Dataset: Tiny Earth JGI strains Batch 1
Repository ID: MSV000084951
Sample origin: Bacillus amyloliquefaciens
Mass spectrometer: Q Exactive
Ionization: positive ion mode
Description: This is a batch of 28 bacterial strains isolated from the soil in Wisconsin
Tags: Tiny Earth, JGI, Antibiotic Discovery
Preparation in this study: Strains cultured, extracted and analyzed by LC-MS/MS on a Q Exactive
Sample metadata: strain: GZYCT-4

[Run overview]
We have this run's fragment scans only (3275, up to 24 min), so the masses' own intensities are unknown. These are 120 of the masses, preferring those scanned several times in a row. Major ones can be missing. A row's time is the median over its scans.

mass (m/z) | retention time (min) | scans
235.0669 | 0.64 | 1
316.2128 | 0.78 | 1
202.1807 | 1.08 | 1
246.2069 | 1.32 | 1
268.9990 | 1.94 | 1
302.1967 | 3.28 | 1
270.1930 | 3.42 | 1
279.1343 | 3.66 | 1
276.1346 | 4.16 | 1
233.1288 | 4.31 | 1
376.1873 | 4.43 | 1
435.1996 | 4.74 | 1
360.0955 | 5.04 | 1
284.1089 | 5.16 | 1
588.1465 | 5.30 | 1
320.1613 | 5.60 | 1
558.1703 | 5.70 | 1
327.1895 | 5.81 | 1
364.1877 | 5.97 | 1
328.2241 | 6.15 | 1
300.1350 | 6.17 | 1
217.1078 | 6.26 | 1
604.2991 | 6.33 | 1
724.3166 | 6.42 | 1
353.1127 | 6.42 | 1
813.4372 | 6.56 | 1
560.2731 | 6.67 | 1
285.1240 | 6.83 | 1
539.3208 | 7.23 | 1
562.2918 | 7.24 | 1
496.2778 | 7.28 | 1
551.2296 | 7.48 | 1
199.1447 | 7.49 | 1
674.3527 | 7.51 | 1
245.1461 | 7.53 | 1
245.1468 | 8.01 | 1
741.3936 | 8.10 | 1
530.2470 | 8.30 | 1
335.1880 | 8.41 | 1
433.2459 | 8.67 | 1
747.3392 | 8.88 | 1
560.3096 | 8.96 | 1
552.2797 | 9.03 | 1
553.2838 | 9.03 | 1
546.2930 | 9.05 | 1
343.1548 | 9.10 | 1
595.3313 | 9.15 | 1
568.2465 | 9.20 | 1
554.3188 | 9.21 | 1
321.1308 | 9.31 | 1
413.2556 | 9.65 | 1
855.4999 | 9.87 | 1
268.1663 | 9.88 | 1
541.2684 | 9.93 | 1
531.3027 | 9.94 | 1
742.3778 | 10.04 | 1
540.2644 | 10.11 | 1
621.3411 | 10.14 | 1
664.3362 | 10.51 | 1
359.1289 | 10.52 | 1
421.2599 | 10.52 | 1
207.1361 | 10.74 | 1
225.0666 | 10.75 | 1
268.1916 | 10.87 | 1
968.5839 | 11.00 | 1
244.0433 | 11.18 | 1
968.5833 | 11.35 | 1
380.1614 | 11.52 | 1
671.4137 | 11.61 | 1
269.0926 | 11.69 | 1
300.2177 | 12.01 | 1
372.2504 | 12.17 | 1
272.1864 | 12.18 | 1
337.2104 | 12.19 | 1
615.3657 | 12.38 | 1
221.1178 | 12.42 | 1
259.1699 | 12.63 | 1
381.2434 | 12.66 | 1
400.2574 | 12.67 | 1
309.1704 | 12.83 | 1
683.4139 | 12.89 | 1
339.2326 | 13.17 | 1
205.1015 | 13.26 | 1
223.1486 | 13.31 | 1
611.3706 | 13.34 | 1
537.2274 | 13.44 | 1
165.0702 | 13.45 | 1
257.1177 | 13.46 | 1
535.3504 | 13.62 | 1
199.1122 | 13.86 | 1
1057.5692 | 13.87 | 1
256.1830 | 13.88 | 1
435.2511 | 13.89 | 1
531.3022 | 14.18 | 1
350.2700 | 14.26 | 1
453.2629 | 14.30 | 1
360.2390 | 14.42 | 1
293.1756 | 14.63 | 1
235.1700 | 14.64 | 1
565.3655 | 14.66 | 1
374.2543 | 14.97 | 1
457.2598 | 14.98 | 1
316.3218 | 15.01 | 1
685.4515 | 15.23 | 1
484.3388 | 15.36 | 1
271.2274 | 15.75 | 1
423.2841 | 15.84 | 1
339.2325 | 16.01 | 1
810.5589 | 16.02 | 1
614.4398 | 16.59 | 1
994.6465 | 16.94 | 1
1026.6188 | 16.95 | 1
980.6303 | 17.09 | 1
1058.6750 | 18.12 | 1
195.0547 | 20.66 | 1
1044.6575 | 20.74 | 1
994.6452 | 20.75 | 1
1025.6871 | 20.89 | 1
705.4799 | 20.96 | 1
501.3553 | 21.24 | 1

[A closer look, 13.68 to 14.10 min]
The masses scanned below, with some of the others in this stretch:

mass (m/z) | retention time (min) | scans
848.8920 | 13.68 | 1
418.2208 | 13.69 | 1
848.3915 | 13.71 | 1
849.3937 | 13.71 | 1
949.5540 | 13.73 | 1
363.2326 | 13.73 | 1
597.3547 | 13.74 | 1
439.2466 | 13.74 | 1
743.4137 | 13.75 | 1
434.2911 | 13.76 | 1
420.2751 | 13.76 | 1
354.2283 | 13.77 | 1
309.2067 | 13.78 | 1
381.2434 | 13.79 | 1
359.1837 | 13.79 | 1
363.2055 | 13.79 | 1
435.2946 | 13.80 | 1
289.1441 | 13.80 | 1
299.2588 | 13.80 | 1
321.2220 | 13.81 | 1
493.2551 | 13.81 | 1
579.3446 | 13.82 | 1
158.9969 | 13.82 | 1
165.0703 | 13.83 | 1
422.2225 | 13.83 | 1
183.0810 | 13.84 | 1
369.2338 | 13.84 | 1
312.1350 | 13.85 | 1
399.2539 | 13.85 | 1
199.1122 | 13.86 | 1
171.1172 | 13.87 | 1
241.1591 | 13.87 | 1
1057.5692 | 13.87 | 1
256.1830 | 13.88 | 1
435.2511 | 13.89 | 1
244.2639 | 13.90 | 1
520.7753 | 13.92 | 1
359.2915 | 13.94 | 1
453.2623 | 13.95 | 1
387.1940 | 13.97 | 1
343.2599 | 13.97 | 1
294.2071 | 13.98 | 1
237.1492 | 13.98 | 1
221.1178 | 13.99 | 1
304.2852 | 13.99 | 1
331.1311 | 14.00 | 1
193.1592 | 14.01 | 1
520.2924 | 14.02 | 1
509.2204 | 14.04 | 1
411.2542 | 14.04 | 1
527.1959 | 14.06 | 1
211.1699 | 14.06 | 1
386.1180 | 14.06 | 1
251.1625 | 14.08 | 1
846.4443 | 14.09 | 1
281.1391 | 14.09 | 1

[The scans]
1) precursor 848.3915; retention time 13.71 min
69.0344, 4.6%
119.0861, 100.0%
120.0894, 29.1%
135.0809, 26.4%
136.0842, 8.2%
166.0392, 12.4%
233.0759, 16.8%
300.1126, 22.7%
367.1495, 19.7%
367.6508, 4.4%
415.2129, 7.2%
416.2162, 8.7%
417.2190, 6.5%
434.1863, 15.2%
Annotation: Small ions: 135.0809 C9H11O+, 119.0861 C9H11+. No confident formula. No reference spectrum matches.

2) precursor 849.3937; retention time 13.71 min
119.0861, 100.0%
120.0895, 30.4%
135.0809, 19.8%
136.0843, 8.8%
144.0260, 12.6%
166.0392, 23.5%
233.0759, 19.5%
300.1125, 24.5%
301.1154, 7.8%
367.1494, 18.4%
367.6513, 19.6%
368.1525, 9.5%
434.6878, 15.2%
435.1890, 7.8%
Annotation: Small ions: 135.0809 C9H11O+, 119.0861 C9H11+. No confident formula. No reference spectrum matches.

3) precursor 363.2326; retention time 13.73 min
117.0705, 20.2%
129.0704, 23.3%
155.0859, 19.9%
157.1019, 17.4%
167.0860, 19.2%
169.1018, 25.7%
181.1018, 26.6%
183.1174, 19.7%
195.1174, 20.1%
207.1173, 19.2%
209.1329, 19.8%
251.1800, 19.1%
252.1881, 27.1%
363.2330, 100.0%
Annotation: Ion formula C25H31O2+; adduct and structure open. (p = 0.98).
Annotated peaks: 117.0705: C9H9+ | 129.0704: C10H9+ | 155.0859: C12H11+ | 157.1019: C12H13+ | 167.0860: C13H11+ | 169.1018: C13H13+ | 181.1018: C14H13+ | 183.1174: C14H15+ | 195.1174: C15H15+ | 207.1173: C16H15+ | 209.1329: C16H17+ | 251.1800: C19H23+ | 252.1881: C19H24+• | 363.2330: C25H31O2+ (precursor)

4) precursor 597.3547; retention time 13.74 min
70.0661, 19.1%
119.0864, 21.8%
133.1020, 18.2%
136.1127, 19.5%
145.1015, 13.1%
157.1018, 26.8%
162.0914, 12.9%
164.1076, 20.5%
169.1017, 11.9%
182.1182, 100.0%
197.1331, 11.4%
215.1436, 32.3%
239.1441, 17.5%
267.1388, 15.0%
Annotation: Best ion formula, uncertain: C34H49N2O7+. (p = 0.63).
Annotated peaks: 70.0661: C4H8N+ | 119.0864: C9H11+ | 133.1020: C10H13+ | 136.1127: C9H14N+ | 145.1015: C11H13+ | 157.1018: C12H13+ | 162.0914: C10H12NO+ | 164.1076: C10H14NO+ | 169.1017: C13H13+ | 182.1182: C10H16NO2+ | 197.1331: C15H17+ | 215.1436: C15H19O+ | 239.1441: C17H19O+ | 267.1388: C18H19O2+

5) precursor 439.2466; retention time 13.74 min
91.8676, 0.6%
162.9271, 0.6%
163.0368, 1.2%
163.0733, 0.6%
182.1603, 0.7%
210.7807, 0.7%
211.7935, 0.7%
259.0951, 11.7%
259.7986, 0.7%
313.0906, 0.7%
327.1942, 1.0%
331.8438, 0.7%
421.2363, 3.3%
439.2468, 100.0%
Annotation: Likely formula C25H36O5 ([M+Na]+, ion C25H36NaO5+). (p = 0.94).
Annotated peaks: 163.0368: C7H8NaO3+ | 163.0733: C8H12NaO2+ | 259.0951: C13H16NaO4+ | 327.1942: C19H28NaO3+ | 421.2363: C25H34NaO4+ | 439.2468: C25H36NaO5+ (precursor)
Chance of each structure for C25H36O5 [M+Na]+: Macrolactin M, CCC1CCCC=CC=CC(O)CC(O)CC=CC=CC(O)CC=CC=CC(=O)O1, p=50% | something else, p=50%

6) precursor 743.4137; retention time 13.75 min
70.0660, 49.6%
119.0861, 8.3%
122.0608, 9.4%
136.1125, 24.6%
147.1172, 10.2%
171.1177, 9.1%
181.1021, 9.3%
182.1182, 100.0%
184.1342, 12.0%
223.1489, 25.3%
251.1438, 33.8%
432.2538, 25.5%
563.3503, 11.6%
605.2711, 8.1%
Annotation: Tentatively CC(C=CC=CC=CCNC(=O)C(CC(C)C)OC1OC(CO)C(O)C(O)C1O)=CC=CC=C(C)C(O)CC(=O)NC(C)=CC=CC=CC(C)C(=O)O or a related isomer (C40H58N2O11, [M+H]+). (p = 0.51).
Annotated peaks: 70.0660: C4H8N+ | 119.0861: C9H11+ | 122.0608: C7H8NO+ | 136.1125: C9H14N+ | 147.1172: C11H15+ | 171.1177: C13H15+ | 181.1021: C14H13+ | 182.1182: C10H16NO2+ | 184.1342: C10H18NO2+ | 223.1489: C17H19+ | 251.1438: C18H19O+ | 432.2538: C28H34NO3+ | 563.3503: C34H47N2O5+ | 605.2711: C30H41N2O11+
Chance of each structure for C40H58N2O11 [M+H]+: CC(C=CC=CC=CCNC(=O)C(CC(C)C)OC1OC(CO)C(O)C(O)C1O)=CC=CC=C(C)C(O)CC(=O)NC(C)=CC=CC=CC(C)C(=O)O, p=25% | CC(C=CC=CC=CCNC(=O)C(O)CC(C)C)=CC=CC=C(C)C(O)CC(=O)NC(C)=CC=CC=CC(C)C(=O)OC1OC(CO)C(O)C(O)C1O, p=3% | something else, p=72%

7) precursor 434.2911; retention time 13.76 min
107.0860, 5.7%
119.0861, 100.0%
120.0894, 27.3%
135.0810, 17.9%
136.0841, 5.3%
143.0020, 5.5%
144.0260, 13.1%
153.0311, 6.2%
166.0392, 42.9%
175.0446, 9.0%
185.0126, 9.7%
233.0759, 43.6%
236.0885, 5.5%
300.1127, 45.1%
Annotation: Comes out with scan 5, and together they fit one molecule, C25H36O5, as [M+Na]+ there and [M+NH4]+ here. That would make the ion C25H40NO5+.

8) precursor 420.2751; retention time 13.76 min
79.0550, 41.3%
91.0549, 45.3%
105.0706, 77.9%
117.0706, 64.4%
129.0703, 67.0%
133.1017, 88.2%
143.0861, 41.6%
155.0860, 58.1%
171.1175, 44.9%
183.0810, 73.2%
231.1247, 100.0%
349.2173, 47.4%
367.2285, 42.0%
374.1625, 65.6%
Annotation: Ion formula C24H38NO5+; adduct and structure open. (p = 0.99).
Annotated peaks: 79.0550: C6H7+ | 91.0549: C7H7+ | 105.0706: C8H9+ | 117.0706: C9H9+ | 129.0703: C10H9+ | 133.1017: C10H13+ | 143.0861: C11H11+ | 155.0860: C12H11+ | 171.1175: C13H15+ | 183.0810: C13H11O+ | 349.2173: C24H29O2+ | 367.2285: C24H31O3+

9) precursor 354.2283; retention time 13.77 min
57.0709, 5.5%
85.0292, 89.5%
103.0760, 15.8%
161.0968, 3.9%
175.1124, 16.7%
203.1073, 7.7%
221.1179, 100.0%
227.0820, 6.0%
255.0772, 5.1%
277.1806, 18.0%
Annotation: Best ion formula, uncertain: C19H32NO5+. (p = 0.80).
Annotated peaks: 57.0709: C4H9+ | 85.0292: C4H5O2+ | 103.0760: C5H11O2+ | 175.1124: C12H15O+ | 221.1179: C13H17O3+ | 277.1806: C17H25O3+

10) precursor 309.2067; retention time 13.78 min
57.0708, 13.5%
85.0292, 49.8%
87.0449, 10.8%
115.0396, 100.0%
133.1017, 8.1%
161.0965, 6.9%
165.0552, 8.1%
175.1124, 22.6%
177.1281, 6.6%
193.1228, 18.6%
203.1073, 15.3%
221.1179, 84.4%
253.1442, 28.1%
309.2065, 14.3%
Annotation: Likely formula C18H28O4 ([M+H]+, ion C18H29O4+). (p = 0.83).
Annotated peaks: 57.0708: C4H9+ | 85.0292: C4H5O2+ | 87.0449: C4H7O2+ | 115.0396: C5H7O3+ | 133.1017: C10H13+ | 161.0965: C11H13O+ | 165.0552: C9H9O3+ | 175.1124: C12H15O+ | 177.1281: C12H17O+ | 193.1228: C12H17O2+ | 221.1179: C13H17O3+ | 253.1442: C14H21O4+ | 309.2065: C18H29O4+ (precursor)

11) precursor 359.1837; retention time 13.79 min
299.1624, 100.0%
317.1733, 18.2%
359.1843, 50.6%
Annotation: Likely formula C19H28O5 ([M+Na]+, ion C19H28NaO5+). (p = 0.85).
Annotated peaks: 299.1624: C17H24NaO3+ | 317.1733: C17H26NaO4+ | 359.1843: C19H28NaO5+ (precursor)

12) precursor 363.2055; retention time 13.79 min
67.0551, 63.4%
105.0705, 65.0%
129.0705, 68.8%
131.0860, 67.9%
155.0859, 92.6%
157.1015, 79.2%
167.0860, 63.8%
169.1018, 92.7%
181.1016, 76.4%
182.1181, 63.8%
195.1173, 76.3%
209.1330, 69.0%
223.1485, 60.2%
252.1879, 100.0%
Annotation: Small ions: 169.1018 C13H13+, 157.1015 C12H13+, 155.0859 C12H11+, 131.0860 C10H11+, 129.0705 C10H9+, 105.0705 C8H9+. No confident formula. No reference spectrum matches.

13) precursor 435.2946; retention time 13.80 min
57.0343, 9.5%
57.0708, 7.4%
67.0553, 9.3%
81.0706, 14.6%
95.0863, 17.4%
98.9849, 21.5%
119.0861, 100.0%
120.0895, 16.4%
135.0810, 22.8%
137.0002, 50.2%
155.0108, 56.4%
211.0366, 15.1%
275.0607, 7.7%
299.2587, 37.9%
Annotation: Best ion formula, uncertain: C25H40NO5+. What was isolated is the M+1 isotope of that ion. (p = 0.70)

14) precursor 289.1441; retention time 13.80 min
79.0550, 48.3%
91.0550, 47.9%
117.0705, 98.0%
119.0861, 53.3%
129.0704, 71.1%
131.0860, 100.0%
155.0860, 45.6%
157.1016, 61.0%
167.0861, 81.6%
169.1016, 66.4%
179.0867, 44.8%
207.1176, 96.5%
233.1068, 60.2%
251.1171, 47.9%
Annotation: Likely formula C17H20O4 ([M+H]+, ion C17H21O4+). (p = 0.75).
Annotated peaks: 79.0550: C6H7+ | 91.0550: C7H7+ | 117.0705: C9H9+ | 119.0861: C9H11+ | 129.0704: C10H9+ | 131.0860: C10H11+ | 155.0860: C12H11+ | 157.1016: C12H13+ | 167.0861: C13H11+ | 169.1016: C13H13+ | 179.0867: C14H11+ | 207.1176: C16H15+

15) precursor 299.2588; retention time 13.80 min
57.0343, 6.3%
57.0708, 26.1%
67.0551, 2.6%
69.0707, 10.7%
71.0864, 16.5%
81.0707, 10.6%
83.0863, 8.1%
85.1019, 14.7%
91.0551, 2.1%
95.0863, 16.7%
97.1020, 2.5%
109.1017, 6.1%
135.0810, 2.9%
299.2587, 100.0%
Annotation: Likely the lipid MG 15:0 (C18H36O4, [M+H-H2O]+). (p = 0.80).
Annotated peaks: 57.0343: C3H5O+ | 57.0708: C4H9+ | 67.0551: C5H7+ | 69.0707: C5H9+ | 71.0864: C5H11+ | 81.0707: C6H9+ | 83.0863: C6H11+ | 85.1019: C6H13+ | 91.0551: C7H7+ | 95.0863: C7H11+ | 97.1020: C7H13+ | 109.1017: C8H13+ | 135.0810: C9H11O+ | 299.2587: C18H35O3+ (precursor)

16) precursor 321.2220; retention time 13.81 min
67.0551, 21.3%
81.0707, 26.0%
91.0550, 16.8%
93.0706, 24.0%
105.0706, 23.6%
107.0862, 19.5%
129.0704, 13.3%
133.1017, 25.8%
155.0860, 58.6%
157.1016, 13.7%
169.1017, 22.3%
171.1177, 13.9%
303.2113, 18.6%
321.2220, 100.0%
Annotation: Best ion formula, uncertain: C23H29O+. (p = 0.76).
Annotated peaks: 67.0551: C5H7+ | 81.0707: C6H9+ | 91.0550: C7H7+ | 93.0706: C7H9+ | 105.0706: C8H9+ | 107.0862: C8H11+ | 129.0704: C10H9+ | 133.1017: C10H13+ | 155.0860: C12H11+ | 157.1016: C12H13+ | 169.1017: C13H13+ | 171.1177: C13H15+ | 303.2113: C23H27+ | 321.2220: C23H29O+ (precursor)

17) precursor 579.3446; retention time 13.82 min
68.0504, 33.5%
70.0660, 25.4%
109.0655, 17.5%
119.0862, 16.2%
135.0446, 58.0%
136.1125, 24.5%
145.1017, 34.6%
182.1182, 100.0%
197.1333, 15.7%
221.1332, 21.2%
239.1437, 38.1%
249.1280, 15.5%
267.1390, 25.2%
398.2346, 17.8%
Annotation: Best ion formula, uncertain: C34H47N2O6+. (p = 0.81).
Annotated peaks: 68.0504: C4H6N+ | 70.0660: C4H8N+ | 109.0655: C7H9O+ | 119.0862: C9H11+ | 135.0446: C8H7O2+ | 136.1125: C9H14N+ | 145.1017: C11H13+ | 182.1182: C10H16NO2+ | 197.1333: C15H17+ | 221.1332: C17H17+ | 239.1437: C17H19O+ | 249.1280: C18H17O+ | 267.1390: C18H19O2+ | 398.2346: C24H32NO4+

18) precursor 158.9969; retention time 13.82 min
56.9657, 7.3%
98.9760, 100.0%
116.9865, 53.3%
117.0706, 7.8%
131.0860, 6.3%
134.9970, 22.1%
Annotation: Reads as inorganic or metal-containing ion. (p = 0.80)

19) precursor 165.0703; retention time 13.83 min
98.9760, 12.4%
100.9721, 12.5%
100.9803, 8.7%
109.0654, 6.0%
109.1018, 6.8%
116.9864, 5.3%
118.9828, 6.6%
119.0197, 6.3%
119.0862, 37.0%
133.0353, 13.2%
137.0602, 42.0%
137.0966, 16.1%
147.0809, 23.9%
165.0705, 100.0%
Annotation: Ion formula C13H9+; adduct and structure open. Another ion of the same compound would help confirm this. Some main peaks are unassigned, so the spectrum may be mixed.

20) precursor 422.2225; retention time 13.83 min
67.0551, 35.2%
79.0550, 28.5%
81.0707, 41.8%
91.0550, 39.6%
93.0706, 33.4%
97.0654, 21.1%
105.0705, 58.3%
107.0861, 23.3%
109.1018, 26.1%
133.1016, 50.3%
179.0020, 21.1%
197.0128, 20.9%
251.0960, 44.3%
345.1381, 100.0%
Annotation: Small ions: 133.1016 C10H13+, 109.1018 C8H13+, 107.0861 C8H11+, 105.0705 C8H9+, 97.0654 C6H9O+, 93.0706 C7H9+, 91.0550 C7H7+, 81.0707 C6H9+, 79.0550 C6H7+. Candidate ion formulas, none certain: C19H36NO7S+ 0.29. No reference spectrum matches.

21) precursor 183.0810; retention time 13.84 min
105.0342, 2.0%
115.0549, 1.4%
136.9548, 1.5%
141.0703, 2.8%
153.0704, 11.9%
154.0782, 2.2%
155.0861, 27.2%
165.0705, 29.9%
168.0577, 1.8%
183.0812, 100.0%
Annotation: Ion formula C13H11O+; adduct and structure open. (p = 1.00).
Annotated peaks: 105.0342: C7H5O+ | 115.0549: C9H7+ | 141.0703: C11H9+ | 153.0704: C12H9+ | 155.0861: C12H11+ | 165.0705: C13H9+ | 183.0812: C13H11O+ (precursor)

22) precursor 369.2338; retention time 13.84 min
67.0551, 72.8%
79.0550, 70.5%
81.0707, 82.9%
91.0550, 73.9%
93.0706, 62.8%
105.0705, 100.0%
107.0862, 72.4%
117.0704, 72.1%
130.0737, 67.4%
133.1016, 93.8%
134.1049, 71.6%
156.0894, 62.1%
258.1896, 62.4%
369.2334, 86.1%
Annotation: Small ions: 133.1016 C10H13+, 117.0704 C9H9+, 107.0862 C8H11+, 105.0705 C8H9+, 93.0706 C7H9+, 91.0550 C7H7+, 79.0550 C6H7+. No confident formula. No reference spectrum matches.

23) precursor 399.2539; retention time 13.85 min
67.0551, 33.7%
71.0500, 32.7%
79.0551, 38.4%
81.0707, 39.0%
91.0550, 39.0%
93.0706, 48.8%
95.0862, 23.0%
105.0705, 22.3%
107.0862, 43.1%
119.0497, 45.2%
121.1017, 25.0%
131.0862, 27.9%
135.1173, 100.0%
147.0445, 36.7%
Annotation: Ion formula C25H35O4+; adduct and structure open. (p = 0.99).
Annotated peaks: 67.0551: C5H7+ | 71.0500: C4H7O+ | 79.0551: C6H7+ | 81.0707: C6H9+ | 91.0550: C7H7+ | 93.0706: C7H9+ | 95.0862: C7H11+ | 105.0705: C8H9+ | 107.0862: C8H11+ | 119.0497: C8H7O+ | 121.1017: C9H13+ | 131.0862: C10H11+ | 135.1173: C10H15+ | 147.0445: C9H7O2+

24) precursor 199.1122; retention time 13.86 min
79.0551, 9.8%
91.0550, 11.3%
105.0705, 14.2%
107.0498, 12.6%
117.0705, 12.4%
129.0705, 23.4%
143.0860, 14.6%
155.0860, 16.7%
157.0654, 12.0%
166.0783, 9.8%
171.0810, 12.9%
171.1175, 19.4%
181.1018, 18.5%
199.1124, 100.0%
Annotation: Ion formula C14H15O+; adduct and structure open. (p = 1.00).
Annotated peaks: 79.0551: C6H7+ | 91.0550: C7H7+ | 105.0705: C8H9+ | 107.0498: C7H7O+ | 117.0705: C9H9+ | 129.0705: C10H9+ | 143.0860: C11H11+ | 155.0860: C12H11+ | 157.0654: C11H9O+ | 166.0783: C13H10+• | 171.0810: C12H11O+ | 171.1175: C13H15+ | 181.1018: C14H13+ | 199.1124: C14H15O+ (precursor)

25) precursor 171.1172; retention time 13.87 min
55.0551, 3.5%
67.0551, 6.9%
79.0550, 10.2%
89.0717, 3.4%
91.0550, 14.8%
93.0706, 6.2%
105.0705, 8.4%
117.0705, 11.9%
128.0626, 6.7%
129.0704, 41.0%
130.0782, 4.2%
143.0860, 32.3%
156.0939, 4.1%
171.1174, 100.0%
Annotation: Ion formula C13H15+; adduct and structure open. (p = 0.99).
Annotated peaks: 55.0551: C4H7+ | 67.0551: C5H7+ | 79.0550: C6H7+ | 91.0550: C7H7+ | 93.0706: C7H9+ | 105.0705: C8H9+ | 117.0705: C9H9+ | 128.0626: C10H8+• | 129.0704: C10H9+ | 130.0782: C10H10+• | 143.0860: C11H11+ | 171.1174: C13H15+ (precursor)

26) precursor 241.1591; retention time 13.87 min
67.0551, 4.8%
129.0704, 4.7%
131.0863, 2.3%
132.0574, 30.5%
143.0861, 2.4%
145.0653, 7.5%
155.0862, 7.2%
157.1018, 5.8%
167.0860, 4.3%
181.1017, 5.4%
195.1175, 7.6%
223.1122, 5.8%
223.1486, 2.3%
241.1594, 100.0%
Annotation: Best ion formula, uncertain: C17H21O+. (p = 0.78).
Annotated peaks: 67.0551: C5H7+ | 129.0704: C10H9+ | 131.0863: C10H11+ | 132.0574: C9H8O+• | 143.0861: C11H11+ | 145.0653: C10H9O+ | 155.0862: C12H11+ | 157.1018: C12H13+ | 167.0860: C13H11+ | 181.1017: C14H13+ | 195.1175: C15H15+ | 223.1486: C17H19+ | 241.1594: C17H21O+ (precursor)

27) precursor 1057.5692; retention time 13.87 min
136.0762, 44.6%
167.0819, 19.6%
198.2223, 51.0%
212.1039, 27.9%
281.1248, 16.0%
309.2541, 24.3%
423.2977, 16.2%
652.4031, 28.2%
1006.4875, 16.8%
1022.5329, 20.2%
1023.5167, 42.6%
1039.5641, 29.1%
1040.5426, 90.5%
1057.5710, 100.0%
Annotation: Likely formula C49H76N12O14 ([M+H]+, ion C49H77N12O14+). (p = 0.98).
Annotated peaks: 136.0762: C8H10NO+ | 167.0819: C8H11N2O2+ | 198.2223: C13H28N+ | 212.1039: C9H14N3O3+ | 309.2541: C18H33N2O2+ | 1022.5329: C49H72N11O13+ | 1039.5641: C49H75N12O13+ | 1040.5426: C49H74N11O14+ | 1057.5710: C49H77N12O14+ (precursor)
Chance of each structure for C49H76N12O14 [M+H]+: Iturin A-4, CC(C)CCCCCCCCCC1CC(O)=NC(CC(N)=O)C(O)=NC(Cc2ccc(O)cc2)C(O)=NC(CC(N)=O)C(O)=NC(CCC(N)=O)C(=O)N2CCCC2C(O)=NC(CC(N)=O)C(O)=NC(CO)C(O)=N1, p=17% | C-15 iturin A, CCC(C)CCCCCCCCC1CC(=O)NC(CC(N)=O)C(=O)NC(Cc2ccc(O)cc2)C(=O)NC(CC(N)=O)C(=O)NC(CCC(N)=O)C(=O)N2CCCC2C(=O)NC(CC(N)=O)C(=O)NC(CO)C(=O)N1, p=4% | something else, p=79%

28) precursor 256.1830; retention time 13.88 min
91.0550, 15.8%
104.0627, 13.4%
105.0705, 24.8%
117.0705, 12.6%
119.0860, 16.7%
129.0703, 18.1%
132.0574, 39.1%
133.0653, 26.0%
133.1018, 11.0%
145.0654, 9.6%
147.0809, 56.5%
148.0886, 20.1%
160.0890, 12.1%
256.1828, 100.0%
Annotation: Small ions: 133.1018 C10H13+, 129.0703 C10H9+, 119.0860 C9H11+, 117.0705 C9H9+, 105.0705 C8H9+, 91.0550 C7H7+. No confident formula. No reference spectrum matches.

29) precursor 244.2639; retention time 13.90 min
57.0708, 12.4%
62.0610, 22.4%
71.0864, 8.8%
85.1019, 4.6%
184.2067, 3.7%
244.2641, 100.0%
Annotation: Likely formula C15H33NO ([M+H]+, ion C15H34NO+). (p = 0.99).
Annotated peaks: 57.0708: C4H9+ | 62.0610: C2H8NO+ | 71.0864: C5H11+ | 85.1019: C6H13+ | 184.2067: C12H26N+ | 244.2641: C15H34NO+ (precursor)
Chance of each structure for C15H33NO [M+H]+: 2-(tridecan-2-ylamino)ethanol, CCCCCCCCCCCC(C)NCCO, p=16% | something else, p=84%

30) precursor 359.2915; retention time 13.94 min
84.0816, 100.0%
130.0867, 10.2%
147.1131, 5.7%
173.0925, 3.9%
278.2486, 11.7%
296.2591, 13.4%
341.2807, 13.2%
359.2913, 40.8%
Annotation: Likely formula C19H38N2O4 ([M+H]+, ion C19H39N2O4+). (p = 0.90).
Annotated peaks: 84.0816: C5H10N+ | 130.0867: C6H12NO2+ | 147.1131: C6H15N2O2+ | 278.2486: C18H32NO+ | 296.2591: C18H34NO2+ | 341.2807: C19H37N2O3+ | 359.2913: C19H39N2O4+ (precursor)
Chance of each structure for C19H38N2O4 [M+H]+: CCCCCCCCCCC(O)CC(=O)NC(CCCCN)C(=O)O (in silico), p=12% | something else, p=88%

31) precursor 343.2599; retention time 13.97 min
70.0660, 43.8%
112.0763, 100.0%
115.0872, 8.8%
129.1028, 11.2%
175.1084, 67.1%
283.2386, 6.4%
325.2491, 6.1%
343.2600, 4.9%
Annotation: Likely formula C18H34N2O4 ([M+H]+, ion C18H35N2O4+). (p = 0.99). Likely class: Carboxylic acids and derivatives.
Annotated peaks: 70.0660: C4H8N+ | 112.0763: C6H10NO+ | 115.0872: C5H11N2O+ | 129.1028: C6H13N2O+ | 175.1084: C7H15N2O3+ | 283.2386: C16H31N2O2+ | 325.2491: C18H33N2O3+ | 343.2600: C18H35N2O4+ (precursor)
Chance of each structure for C18H34N2O4 [M+H]+: CCCCCCCCCCC(=O)NCCCC(NC(C)=O)C(=O)O (in silico), p=12% | CCCCCCCCCCC(=O)NC(CCCNC(C)=O)C(=O)O (in silico), p=11% | something else, p=77%

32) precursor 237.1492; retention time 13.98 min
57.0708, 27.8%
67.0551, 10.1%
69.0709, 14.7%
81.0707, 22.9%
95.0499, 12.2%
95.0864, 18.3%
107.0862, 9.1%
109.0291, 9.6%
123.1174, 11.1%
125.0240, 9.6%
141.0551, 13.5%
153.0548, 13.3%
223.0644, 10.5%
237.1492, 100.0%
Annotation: Ion formula C14H21O3+; adduct and structure open. (p = 0.99).
Annotated peaks: 57.0708: C4H9+ | 67.0551: C5H7+ | 69.0709: C5H9+ | 81.0707: C6H9+ | 95.0499: C6H7O+ | 95.0864: C7H11+ | 107.0862: C8H11+ | 109.0291: C6H5O2+ | 123.1174: C9H15+ | 125.0240: C6H5O3+ | 141.0551: C7H9O3+ | 153.0548: C8H9O3+ | 237.1492: C14H21O3+ (precursor)

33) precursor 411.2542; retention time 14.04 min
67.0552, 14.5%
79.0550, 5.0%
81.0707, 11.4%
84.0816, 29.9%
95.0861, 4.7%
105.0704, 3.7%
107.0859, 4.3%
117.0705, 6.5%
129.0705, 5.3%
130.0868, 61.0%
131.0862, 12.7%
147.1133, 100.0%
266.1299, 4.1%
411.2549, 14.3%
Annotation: Small ions: 147.1133 C6H15N2O2+, 131.0862 C10H11+, 130.0868 C6H12NO2+, 129.0705 C10H9+, 117.0705 C9H9+, 79.0550 C6H7+. No confident formula. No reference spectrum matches.

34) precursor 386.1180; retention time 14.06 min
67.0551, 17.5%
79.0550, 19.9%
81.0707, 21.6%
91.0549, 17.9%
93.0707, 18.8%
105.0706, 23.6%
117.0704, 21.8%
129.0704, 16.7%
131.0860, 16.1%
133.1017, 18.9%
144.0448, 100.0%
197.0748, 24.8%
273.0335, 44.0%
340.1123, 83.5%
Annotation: Likely formula C19H19N3O4S ([M+H]+, ion C19H20N3O4S+). (p = 0.99).
Annotated peaks: 67.0551: C5H7+ | 79.0550: C6H7+ | 81.0707: C6H9+ | 91.0549: C7H7+ | 93.0707: C7H9+ | 105.0706: C8H9+ | 117.0704: C9H9+ | 129.0704: C10H9+ | 131.0860: C10H11+ | 133.1017: C10H13+ | 144.0448: C9H6NO+ | 197.0748: C9H13N2OS+ | 273.0335: C13H9N2O3S+ | 340.1123: C18H18N3O2S+
Chance of each structure for C19H19N3O4S [M+H]+: CC(C)CC(NC(=O)c1csc(C(=O)c2c[nH]c3ccccc23)n1)C(=O)O (in silico), p=8% | CCC(C)C(NC(=O)c1csc(C(=O)c2c[nH]c3ccccc23)n1)C(=O)O (in silico), p=4% | something else, p=88%

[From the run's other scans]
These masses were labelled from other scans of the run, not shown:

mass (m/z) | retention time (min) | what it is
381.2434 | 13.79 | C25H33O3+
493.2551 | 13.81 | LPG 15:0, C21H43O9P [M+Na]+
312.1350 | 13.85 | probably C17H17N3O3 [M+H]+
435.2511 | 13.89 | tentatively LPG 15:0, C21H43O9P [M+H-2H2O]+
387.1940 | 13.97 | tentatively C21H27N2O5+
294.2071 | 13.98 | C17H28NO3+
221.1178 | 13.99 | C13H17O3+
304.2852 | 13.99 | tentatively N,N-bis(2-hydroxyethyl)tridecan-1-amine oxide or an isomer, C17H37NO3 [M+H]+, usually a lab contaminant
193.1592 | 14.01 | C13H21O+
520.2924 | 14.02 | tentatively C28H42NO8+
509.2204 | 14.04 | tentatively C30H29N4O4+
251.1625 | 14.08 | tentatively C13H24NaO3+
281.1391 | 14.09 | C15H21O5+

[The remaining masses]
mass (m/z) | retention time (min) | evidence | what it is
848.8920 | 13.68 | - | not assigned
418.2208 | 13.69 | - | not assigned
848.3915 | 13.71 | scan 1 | not assigned
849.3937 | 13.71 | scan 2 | not assigned
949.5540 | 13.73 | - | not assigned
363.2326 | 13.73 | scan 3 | C25H31O2+
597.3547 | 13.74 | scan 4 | tentatively C34H49N2O7+
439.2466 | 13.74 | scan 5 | probably C25H36O5 [M+Na]+
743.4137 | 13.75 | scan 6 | tentatively CC(C=CC=CC=CCNC(=O)C(CC(C)C)OC1OC(CO)C(O)C(O)C1O)=CC=CC=C(C)C(O)CC(=O)NC(C)=CC=CC=CC(C)C(=O)O or an isomer, C40H58N2O11 [M+H]+
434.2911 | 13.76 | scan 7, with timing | probably [M+NH4]+ of the molecule that gives 439.2466 (C25H36O5)
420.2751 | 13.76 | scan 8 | C24H38NO5+
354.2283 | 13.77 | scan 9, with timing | probably [M+NH4]+ of the molecule that gives 359.1837 (C19H28O5)
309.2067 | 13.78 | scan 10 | probably C18H28O4 [M+H]+
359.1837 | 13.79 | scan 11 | probably C19H28O5 [M+Na]+
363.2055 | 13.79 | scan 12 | not assigned
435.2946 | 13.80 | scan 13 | perhaps an isotope peak of C25H40NO5+
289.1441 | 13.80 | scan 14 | probably C17H20O4 [M+H]+
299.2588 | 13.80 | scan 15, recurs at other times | likely MG 15:0, C18H36O4 [M+H-H2O]+ (perhaps background, or a peak's tail)
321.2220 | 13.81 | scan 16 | tentatively C23H29O+
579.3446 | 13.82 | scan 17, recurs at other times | tentatively C34H47N2O6+ (perhaps background, or a peak's tail)
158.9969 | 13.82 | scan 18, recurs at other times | probably an inorganic or metal-containing ion (perhaps background, or a peak's tail)
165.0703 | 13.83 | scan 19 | probably C13H9+ (the spectrum may be mixed)
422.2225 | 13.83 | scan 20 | not assigned
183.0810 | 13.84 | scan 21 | C13H11O+
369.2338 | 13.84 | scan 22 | not assigned
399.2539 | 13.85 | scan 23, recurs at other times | C25H35O4+ (perhaps background, or a peak's tail)
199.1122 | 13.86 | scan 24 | C14H15O+
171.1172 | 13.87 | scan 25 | C13H15+
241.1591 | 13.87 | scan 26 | tentatively C17H21O+
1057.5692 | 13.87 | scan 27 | probably C49H76N12O14 [M+H]+
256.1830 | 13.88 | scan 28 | not assigned
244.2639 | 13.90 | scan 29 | probably C15H33NO [M+H]+
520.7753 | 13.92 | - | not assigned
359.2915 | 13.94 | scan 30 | probably C19H38N2O4 [M+H]+
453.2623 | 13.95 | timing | probably [M+H-H2O]+ of the molecule that gives 435.2511 (tentatively LPG 15:0)
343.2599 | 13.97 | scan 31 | probably C18H34N2O4 [M+H]+
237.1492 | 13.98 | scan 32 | C14H21O3+
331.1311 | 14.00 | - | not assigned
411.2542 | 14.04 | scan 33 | not assigned
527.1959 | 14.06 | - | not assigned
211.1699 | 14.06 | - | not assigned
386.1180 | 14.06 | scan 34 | probably C19H19N3O4S [M+H]+
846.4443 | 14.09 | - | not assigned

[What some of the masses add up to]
- At 13.74 min, 2 masses probably come from one molecule, C25H36O5: 439.2466 [M+Na]+ and 434.2911 [M+NH4]+.
- At 13.79 min, 2 masses probably come from one molecule, C19H28O5: 359.1837 [M+Na]+ and 354.2283 [M+NH4]+.
- At 13.89 min, 2 masses probably come from one molecule, tentatively LPG 15:0 (C21H43O9P): 435.2511 [M+H-2H2O]+ and 453.2623 [M+H-H2O]+.